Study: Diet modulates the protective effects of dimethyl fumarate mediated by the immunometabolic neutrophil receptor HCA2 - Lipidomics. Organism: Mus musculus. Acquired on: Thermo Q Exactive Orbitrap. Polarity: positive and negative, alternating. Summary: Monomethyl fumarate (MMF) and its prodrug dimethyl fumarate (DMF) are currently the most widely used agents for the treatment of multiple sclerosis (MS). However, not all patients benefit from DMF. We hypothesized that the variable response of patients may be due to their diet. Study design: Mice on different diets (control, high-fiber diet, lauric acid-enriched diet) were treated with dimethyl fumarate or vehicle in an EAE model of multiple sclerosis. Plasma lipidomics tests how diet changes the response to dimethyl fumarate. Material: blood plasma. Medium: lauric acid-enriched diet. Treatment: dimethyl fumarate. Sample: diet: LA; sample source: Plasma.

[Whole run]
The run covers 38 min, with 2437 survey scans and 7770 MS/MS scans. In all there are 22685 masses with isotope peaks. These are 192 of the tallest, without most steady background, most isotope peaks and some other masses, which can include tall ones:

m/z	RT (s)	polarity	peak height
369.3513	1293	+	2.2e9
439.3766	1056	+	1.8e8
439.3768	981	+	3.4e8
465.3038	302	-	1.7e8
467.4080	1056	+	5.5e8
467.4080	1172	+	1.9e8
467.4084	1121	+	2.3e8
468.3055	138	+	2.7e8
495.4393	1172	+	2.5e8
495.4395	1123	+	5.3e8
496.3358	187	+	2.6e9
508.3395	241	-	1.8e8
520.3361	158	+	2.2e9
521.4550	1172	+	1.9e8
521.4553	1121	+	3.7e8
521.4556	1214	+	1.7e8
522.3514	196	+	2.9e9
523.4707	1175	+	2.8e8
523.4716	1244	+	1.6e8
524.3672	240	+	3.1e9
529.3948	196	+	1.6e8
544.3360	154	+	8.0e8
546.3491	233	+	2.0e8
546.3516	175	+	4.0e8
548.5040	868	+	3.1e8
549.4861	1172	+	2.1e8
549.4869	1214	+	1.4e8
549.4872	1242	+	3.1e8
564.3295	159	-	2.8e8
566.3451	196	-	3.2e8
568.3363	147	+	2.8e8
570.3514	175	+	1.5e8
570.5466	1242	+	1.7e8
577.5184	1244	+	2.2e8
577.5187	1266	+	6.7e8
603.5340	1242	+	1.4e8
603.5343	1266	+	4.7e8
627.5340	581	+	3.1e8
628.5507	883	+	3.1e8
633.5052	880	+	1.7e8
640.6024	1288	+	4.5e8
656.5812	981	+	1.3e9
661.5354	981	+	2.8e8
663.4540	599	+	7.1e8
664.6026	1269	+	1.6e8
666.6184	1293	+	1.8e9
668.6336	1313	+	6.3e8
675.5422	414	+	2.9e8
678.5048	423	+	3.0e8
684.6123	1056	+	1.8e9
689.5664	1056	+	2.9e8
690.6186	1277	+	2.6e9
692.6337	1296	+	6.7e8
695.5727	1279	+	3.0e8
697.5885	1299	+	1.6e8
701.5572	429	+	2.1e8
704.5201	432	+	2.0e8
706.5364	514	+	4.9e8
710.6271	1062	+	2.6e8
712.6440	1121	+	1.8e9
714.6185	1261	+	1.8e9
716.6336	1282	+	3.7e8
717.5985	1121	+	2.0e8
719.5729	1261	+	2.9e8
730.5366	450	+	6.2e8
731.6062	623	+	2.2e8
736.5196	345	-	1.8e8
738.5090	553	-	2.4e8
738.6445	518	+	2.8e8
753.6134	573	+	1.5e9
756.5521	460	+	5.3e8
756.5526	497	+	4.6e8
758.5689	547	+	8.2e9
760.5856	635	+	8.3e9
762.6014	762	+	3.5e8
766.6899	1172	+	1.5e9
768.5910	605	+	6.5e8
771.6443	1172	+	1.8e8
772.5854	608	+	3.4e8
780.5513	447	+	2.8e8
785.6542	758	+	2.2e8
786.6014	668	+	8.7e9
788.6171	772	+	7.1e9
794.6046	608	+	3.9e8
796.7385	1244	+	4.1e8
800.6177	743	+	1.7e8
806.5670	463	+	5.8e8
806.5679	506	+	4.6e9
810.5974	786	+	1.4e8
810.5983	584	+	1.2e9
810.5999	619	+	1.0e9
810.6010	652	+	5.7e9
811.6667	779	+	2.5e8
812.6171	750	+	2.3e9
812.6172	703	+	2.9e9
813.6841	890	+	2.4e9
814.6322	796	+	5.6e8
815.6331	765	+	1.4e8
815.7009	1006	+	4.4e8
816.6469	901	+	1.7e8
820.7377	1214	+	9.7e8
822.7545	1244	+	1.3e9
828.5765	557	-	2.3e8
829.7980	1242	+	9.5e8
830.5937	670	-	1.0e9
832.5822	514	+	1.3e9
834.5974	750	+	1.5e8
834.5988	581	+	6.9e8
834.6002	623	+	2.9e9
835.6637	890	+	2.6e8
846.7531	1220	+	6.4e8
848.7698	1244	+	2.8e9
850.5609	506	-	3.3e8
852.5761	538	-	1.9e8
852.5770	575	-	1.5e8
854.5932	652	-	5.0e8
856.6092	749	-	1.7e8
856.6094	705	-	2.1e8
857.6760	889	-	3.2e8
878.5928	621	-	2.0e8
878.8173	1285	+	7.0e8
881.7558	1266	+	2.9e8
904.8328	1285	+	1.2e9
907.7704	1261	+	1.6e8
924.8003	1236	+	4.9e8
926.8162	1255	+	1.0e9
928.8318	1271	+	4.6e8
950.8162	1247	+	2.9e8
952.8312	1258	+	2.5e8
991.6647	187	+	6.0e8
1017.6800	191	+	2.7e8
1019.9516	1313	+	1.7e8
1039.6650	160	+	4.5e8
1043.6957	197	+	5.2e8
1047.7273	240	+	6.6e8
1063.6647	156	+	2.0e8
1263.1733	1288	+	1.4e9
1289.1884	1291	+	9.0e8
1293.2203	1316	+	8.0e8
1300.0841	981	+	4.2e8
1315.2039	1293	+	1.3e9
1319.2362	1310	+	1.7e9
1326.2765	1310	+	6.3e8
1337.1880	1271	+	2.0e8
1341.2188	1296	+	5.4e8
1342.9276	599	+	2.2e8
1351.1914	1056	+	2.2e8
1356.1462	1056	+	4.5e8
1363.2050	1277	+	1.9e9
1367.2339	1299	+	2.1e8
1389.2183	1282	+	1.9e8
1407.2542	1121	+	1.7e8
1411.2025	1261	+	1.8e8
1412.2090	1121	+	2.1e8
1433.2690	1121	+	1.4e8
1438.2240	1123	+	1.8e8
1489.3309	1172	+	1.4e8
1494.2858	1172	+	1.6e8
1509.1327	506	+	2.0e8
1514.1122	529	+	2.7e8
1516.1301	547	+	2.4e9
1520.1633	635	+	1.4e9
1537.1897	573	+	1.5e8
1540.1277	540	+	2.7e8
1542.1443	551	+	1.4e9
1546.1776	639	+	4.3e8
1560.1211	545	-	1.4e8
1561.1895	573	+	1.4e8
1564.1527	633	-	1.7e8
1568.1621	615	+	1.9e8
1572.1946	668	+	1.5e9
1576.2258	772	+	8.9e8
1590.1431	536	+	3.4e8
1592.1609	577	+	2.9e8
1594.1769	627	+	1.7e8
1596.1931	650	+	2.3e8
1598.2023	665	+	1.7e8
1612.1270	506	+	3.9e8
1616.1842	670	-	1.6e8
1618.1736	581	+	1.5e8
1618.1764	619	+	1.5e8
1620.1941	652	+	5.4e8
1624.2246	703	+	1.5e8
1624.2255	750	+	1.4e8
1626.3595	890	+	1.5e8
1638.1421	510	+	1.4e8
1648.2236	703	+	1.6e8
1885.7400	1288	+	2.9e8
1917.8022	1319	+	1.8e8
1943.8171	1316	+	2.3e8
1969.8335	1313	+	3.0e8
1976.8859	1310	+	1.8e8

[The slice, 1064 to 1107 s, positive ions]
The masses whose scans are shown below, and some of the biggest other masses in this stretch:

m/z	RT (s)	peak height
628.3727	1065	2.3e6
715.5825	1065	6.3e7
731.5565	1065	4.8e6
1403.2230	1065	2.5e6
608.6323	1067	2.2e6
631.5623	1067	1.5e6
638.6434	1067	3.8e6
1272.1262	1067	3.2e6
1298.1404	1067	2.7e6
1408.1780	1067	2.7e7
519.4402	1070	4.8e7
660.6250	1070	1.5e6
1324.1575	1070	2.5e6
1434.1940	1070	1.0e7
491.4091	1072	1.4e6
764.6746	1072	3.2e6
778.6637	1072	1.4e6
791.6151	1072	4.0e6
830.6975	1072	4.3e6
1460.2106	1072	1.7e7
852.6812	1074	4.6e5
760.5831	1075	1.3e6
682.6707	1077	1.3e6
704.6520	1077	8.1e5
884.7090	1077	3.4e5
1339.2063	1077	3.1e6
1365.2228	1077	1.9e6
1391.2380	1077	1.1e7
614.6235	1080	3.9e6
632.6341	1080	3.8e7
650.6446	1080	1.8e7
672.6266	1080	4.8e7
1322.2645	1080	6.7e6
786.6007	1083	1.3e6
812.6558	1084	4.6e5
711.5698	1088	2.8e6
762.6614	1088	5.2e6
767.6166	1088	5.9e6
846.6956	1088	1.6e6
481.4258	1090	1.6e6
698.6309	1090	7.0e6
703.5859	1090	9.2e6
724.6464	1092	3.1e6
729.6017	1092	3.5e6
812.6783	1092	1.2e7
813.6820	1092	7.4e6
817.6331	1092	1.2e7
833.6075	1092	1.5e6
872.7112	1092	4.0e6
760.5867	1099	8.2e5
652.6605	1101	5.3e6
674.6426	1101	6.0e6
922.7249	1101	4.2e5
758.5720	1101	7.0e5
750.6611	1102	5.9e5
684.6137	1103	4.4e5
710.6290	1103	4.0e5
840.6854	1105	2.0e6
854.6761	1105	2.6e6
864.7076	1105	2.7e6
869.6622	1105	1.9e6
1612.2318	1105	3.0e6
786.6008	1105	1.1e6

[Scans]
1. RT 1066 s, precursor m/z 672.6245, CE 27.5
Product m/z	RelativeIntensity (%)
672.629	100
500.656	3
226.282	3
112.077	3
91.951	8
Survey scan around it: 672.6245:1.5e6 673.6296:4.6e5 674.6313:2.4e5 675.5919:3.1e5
Ion formula probably C42H83NNaO3+. This ion alone may not settle the call.

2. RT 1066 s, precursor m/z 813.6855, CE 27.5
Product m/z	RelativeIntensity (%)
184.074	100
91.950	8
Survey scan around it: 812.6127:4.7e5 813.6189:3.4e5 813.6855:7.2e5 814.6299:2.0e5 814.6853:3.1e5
Fragments are those of a sphingomyelin. Mass fits SM 42:2;O2, C47H93N2O6P, as [M+H]+. Only the total of carbons and double bonds is known.

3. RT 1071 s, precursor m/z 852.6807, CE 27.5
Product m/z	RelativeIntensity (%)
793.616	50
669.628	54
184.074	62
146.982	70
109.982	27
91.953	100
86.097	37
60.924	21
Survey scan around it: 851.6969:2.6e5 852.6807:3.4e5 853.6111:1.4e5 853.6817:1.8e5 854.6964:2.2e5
Mass differences fit C3H9N to 793.616. Composition C48H96NNaO7P+; not identified further. Likely class: Glycerophospholipids. This ion alone may not settle the call.

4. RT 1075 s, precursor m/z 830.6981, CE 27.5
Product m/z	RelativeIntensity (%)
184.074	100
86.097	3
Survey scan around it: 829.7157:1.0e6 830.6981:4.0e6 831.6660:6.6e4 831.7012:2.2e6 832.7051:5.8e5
[M+H]+ of PC O-40:1, C48H96NO7P.

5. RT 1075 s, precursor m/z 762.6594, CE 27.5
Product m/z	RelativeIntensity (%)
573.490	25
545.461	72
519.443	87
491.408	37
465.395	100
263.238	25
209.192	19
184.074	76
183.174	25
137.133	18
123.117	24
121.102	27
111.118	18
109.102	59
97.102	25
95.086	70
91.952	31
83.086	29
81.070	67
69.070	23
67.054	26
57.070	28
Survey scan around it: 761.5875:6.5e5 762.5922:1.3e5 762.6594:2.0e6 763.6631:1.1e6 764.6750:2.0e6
Assigned ions: 545.461 C35H61O4+, 519.443 C33H59O4+, 465.395 C29H53O4+. Level 3: TG 44:3 | C47H84O6 | [M+NH4]+.

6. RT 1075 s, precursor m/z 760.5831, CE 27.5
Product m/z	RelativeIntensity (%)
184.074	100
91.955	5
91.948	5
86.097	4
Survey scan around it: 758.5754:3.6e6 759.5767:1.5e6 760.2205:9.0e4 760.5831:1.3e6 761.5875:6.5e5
PC 34:1, C42H82NO8P, [M+H]+; phosphatidylcholine by its class-specific fragments.

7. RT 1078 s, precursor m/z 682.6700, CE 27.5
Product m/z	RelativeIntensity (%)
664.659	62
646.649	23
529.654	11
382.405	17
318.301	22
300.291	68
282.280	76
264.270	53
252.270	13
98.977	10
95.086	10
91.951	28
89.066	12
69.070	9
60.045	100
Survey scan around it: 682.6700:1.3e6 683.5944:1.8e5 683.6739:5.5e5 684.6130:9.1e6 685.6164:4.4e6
Mass differences fit H2O to 664.659, 2 H2O to 646.649. Peaks explained: 282.280 C18H36NO+, 60.045 C2H6NO+. Tentatively the lipid Cer 43:0;O3 (C43H87NO4, [M+H]+).

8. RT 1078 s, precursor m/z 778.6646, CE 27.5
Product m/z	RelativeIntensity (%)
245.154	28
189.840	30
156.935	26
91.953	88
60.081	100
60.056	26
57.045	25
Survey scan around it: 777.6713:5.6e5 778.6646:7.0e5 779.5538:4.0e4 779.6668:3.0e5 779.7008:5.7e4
By mass alone: 60.081 C3H10N+, 57.045 C2H5N2+.

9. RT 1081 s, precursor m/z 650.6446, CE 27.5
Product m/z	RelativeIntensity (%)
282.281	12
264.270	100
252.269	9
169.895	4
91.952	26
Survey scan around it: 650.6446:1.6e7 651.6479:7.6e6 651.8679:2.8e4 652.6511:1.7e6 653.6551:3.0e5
This mass peaks at the same time as that of scan 1, and together they fit one molecule, C42H83NO3, as [M+Na]+ there and [M+H]+ here. Fragments: 282.281 C18H36NO+, 264.270 C18H34N+, 252.269 C17H34N+. Fragments are those of a ceramide. Mass fits Cer 18:1;O2/24:0, C42H83NO3, as [M+H]+.

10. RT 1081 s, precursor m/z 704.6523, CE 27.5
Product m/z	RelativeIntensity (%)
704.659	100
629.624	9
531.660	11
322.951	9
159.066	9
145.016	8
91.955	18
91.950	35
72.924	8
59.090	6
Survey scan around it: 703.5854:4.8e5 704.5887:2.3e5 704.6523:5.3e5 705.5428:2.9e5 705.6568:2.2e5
Elutes with scan 7, and together they fit one molecule, C43H87NO4, as [M+H]+ there and [M+Na]+ here. The ion is then C43H87NNaO4+.

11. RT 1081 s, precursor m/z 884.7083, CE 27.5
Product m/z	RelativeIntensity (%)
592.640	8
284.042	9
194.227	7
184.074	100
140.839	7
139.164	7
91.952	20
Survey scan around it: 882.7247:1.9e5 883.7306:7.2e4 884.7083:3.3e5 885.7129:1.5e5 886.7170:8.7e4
Peaks explained: 592.640 C40H82NO+, 184.074 C5H15NO4P+. Ion formula probably C51H99NO8P+.

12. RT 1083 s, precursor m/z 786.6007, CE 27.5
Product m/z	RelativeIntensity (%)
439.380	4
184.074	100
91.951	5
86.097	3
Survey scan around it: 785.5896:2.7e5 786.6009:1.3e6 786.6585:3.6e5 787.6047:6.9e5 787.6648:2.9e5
phosphatidylcholine; PC 36:2; C44H84NO8P; [M+H]+.

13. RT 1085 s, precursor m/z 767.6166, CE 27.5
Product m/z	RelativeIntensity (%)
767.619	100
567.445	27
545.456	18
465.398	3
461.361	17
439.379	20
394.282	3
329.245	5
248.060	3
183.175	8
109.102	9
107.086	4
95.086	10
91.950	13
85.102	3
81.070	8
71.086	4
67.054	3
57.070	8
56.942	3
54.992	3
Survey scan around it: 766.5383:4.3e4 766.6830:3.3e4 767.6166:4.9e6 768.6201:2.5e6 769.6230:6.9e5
Appears at about the same time as scan 5, and the two masses fit one molecule, C47H84O6, as [M+NH4]+ there and [M+Na]+ here. That would make the ion C47H84NaO6+.

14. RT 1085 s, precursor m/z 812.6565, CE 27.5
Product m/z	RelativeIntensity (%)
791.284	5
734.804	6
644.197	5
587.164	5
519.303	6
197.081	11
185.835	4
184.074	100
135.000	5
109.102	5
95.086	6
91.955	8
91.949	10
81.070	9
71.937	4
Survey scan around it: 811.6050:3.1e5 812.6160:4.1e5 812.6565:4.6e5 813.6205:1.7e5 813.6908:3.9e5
Peaks explained: 197.081 C10H13O4+, 184.074 C5H15NO4P+, 81.070 C6H9+. The ion is best explained as C47H91NO7P+.

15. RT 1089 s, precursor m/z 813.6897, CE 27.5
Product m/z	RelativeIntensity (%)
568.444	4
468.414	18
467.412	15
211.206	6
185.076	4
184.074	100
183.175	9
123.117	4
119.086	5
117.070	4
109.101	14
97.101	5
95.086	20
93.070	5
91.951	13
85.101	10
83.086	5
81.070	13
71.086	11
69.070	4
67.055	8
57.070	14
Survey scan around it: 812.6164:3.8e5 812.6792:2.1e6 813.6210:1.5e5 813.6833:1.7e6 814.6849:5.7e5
Likely the lipid SM 42:2;O2 (C47H93N2O6P, [M+H]+). This scan alone may not settle the call.

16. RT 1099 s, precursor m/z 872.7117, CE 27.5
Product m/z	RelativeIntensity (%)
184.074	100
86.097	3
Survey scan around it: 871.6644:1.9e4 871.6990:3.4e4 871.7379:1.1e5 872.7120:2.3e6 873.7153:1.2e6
C50H99NO8P+; most likely C50H98NO8P as [M+H]+. No structure assigned. Likely class: Glycerophospholipids.

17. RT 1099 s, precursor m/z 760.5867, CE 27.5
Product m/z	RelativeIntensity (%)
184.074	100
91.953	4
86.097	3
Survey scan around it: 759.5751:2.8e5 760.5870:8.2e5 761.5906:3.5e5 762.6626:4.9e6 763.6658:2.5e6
phosphatidylcholine; PC 34:1; C42H82NO8P; [M+H]+.

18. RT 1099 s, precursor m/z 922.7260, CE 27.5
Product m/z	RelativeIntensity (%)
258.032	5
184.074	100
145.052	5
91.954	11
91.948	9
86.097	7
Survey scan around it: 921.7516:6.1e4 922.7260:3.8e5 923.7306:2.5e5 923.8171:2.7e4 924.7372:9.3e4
Assigned product ions: 258.032 C13H9NO3P+, 184.074 C5H15NO4P+, 86.097 C5H12N+. PC 46:4, C54H100NO8P, [M+H]+; phosphatidylcholine by its class-specific fragments.

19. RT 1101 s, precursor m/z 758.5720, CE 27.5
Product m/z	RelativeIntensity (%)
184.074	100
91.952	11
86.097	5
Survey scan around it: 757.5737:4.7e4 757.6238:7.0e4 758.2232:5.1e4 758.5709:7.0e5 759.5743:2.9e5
Fragments: 184.074 C5H15NO4P+, 86.097 C5H12N+. Fragments are those of a phosphatidylcholine. Mass fits PC 34:2, C42H80NO8P, as [M+H]+.

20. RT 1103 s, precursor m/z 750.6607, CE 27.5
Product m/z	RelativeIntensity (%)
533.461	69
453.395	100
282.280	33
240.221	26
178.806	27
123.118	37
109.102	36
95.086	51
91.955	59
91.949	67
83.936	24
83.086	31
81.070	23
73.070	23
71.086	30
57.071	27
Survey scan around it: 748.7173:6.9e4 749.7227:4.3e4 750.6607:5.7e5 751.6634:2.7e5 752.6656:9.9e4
Peaks explained: 533.461 C34H61O4+, 453.395 C28H53O4+, 123.118 C9H15+, 95.086 C7H11+. Composition C46H88NO6+; not identified further.

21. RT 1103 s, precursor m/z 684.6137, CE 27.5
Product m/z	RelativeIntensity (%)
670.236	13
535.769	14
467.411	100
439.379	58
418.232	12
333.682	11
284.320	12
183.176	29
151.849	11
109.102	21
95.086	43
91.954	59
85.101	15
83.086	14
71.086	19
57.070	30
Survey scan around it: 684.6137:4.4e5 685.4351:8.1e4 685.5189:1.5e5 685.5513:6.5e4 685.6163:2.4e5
Assigned ions: 467.411 C29H55O4+, 439.379 C27H51O4+, 95.086 C7H11+. triacylglycerol; TG 38:0; C41H78O6; [M+NH4]+.

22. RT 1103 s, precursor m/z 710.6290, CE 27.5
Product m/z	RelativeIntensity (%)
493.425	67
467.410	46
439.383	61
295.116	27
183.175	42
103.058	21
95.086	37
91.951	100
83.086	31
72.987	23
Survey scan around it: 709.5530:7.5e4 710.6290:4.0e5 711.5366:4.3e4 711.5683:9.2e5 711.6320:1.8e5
Peaks explained: 493.425 C31H57O4+, 467.410 C29H55O4+, 439.383 C27H51O4+, 183.175 C12H23O+. [M+NH4]+ of TG 40:1, C43H80O6 (rule-based lipid annotation).

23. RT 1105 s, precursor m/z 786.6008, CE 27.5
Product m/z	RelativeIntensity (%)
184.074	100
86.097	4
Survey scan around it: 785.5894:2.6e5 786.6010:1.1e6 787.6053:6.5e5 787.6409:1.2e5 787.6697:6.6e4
Level 3: PC 36:2 | C44H84NO8P | [M+H]+. Only the total of carbons and double bonds is known.

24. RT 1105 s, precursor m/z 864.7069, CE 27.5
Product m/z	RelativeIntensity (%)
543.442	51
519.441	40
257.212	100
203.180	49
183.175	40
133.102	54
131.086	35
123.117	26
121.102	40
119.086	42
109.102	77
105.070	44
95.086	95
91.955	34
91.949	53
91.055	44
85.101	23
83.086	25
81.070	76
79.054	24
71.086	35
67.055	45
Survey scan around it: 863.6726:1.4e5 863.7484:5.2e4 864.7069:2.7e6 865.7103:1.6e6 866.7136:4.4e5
Assigned product ions: 257.212 C15H29O3+, 109.102 C8H13+, 95.086 C7H11+, 81.070 C6H9+. C55H94NO6+; most likely C55H90O6 as [M+NH4]+. No structure assigned.

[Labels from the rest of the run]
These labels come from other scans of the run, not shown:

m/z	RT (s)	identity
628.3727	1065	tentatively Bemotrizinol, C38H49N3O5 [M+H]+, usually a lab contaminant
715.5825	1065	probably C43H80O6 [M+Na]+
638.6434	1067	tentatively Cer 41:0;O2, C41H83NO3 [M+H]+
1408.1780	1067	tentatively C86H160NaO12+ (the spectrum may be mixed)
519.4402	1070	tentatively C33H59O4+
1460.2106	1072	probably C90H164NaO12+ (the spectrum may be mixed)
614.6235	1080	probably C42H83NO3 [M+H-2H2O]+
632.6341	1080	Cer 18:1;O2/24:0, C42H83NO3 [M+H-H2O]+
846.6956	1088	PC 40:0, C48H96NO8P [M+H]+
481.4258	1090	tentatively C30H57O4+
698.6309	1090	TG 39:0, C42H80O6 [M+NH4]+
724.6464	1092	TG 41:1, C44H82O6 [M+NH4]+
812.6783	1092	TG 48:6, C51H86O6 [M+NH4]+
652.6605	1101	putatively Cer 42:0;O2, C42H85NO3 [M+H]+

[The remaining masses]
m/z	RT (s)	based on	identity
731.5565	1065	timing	probably [M+K]+ of the molecule that gives 715.5825 (C43H80O6)
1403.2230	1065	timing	probably [2M+NH4]+ of the molecule that gives 715.5825 (C43H80O6)
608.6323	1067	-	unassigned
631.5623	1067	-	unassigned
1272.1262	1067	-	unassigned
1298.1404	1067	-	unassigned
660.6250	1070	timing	probably [M+Na]+ of the molecule that gives 638.6434 (tentatively Cer 41:0;O2)
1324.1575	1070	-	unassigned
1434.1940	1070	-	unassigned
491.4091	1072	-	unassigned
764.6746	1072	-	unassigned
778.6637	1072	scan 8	unassigned
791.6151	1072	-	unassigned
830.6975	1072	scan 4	PC O-40:1, C48H96NO7P [M+H]+
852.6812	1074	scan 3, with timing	probably [M+Na]+ of the molecule that gives 830.6975 (PC O-40:1)
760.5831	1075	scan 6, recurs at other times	PC 34:1, C42H82NO8P [M+H]+ (perhaps background, or a peak's tail)
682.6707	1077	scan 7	tentatively Cer 43:0;O3, C43H87NO4 [M+H]+
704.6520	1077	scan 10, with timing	probably [M+Na]+ of the molecule that gives 682.6707 (tentatively Cer 43:0;O3)
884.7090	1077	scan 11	tentatively C51H99NO8P+
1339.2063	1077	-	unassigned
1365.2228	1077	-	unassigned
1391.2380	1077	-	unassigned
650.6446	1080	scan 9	Cer 18:1;O2/24:0, C42H83NO3 [M+H]+
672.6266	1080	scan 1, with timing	probably [M+Na]+ of the molecule that gives 650.6446 (Cer 18:1;O2/24:0)
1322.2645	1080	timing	probably [2M+Na]+ of the molecule that gives 650.6446 (Cer 18:1;O2/24:0)
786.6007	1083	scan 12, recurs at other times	PC 36:2, C44H84NO8P [M+H]+ (perhaps background, or a peak's tail)
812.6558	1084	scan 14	C47H91NO7P+
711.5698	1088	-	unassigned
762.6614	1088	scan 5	TG 44:3, C47H84O6 [M+NH4]+
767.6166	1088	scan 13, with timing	probably [M+Na]+ of the molecule that gives 762.6614 (TG 44:3)
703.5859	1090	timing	probably [M+Na]+ of the molecule that gives 698.6309 (TG 39:0)
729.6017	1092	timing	probably [M+Na]+ of the molecule that gives 724.6464 (TG 41:1)
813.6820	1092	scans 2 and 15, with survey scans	probably an isotope peak of 812.6783, and not the ion that its scan alone suggests
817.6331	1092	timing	probably [M+Na]+ of the molecule that gives 812.6783 (TG 48:6)
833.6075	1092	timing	probably [M+K]+ of the molecule that gives 812.6783 (TG 48:6)
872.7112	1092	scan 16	probably C50H98NO8P [M+H]+
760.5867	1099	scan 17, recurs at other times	PC 34:1, C42H82NO8P [M+H]+ (perhaps background, or a peak's tail)
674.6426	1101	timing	probably [M+Na]+ of the molecule that gives 652.6605 (putatively Cer 42:0;O2)
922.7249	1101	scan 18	PC 46:4, C54H100NO8P [M+H]+
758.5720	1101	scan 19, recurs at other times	PC 34:2, C42H80NO8P [M+H]+ (perhaps background, or a peak's tail)
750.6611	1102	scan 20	C46H88NO6+
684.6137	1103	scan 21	TG 38:0, C41H78O6 [M+NH4]+
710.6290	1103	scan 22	TG 40:1, C43H80O6 [M+NH4]+
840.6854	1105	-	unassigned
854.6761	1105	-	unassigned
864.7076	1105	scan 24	probably C55H90O6 [M+NH4]+
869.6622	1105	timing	probably [M+Na]+ of the molecule that gives 864.7076 (C55H90O6)
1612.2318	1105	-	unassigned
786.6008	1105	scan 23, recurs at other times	PC 36:2, C44H84NO8P [M+H]+ (perhaps background, or a peak's tail)

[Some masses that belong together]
- At 1065 s, 3 masses probably come from one molecule, C43H80O6: 715.5825 [M+Na]+, 731.5565 [M+K]+ and 1403.2230 [2M+NH4]+.
- At 1067 s, 2 masses probably come from one molecule, tentatively Cer 41:0;O2 (C41H83NO3): 638.6434 [M+H]+ and 660.6250 [M+Na]+.
- At 1072 s, 2 masses probably come from one molecule, PC O-40:1 (C48H96NO7P): 830.6975 [M+H]+ and 852.6812 [M+Na]+.
- At 1077 s, 2 masses probably come from one molecule, tentatively Cer 43:0;O3 (C43H87NO4): 682.6707 [M+H]+ and 704.6520 [M+Na]+.
- At 1080 s, 3 masses probably come from one molecule, Cer 18:1;O2/24:0 (C42H83NO3): 650.6446 [M+H]+, 672.6266 [M+Na]+ and 1322.2645 [2M+Na]+.
- At 1088 s, 2 masses probably come from one molecule, TG 44:3 (C47H84O6): 762.6614 [M+NH4]+ and 767.6166 [M+Na]+.
- At 1090 s, 2 masses probably come from one molecule, TG 39:0 (C42H80O6): 698.6309 [M+NH4]+ and 703.5859 [M+Na]+.
- At 1092 s, 3 masses probably come from one molecule, TG 48:6 (C51H86O6): 812.6783 [M+NH4]+, 817.6331 [M+Na]+ and 833.6075 [M+K]+.
- At 1092 s, 2 masses probably come from one molecule, TG 41:1 (C44H82O6): 724.6464 [M+NH4]+ and 729.6017 [M+Na]+.
- At 1101 s, 2 masses probably come from one molecule, putatively Cer 42:0;O2 (C42H85NO3): 652.6605 [M+H]+ and 674.6426 [M+Na]+.
- At 1105 s, 2 masses probably come from one molecule, C55H90O6: 864.7076 [M+NH4]+ and 869.6622 [M+Na]+.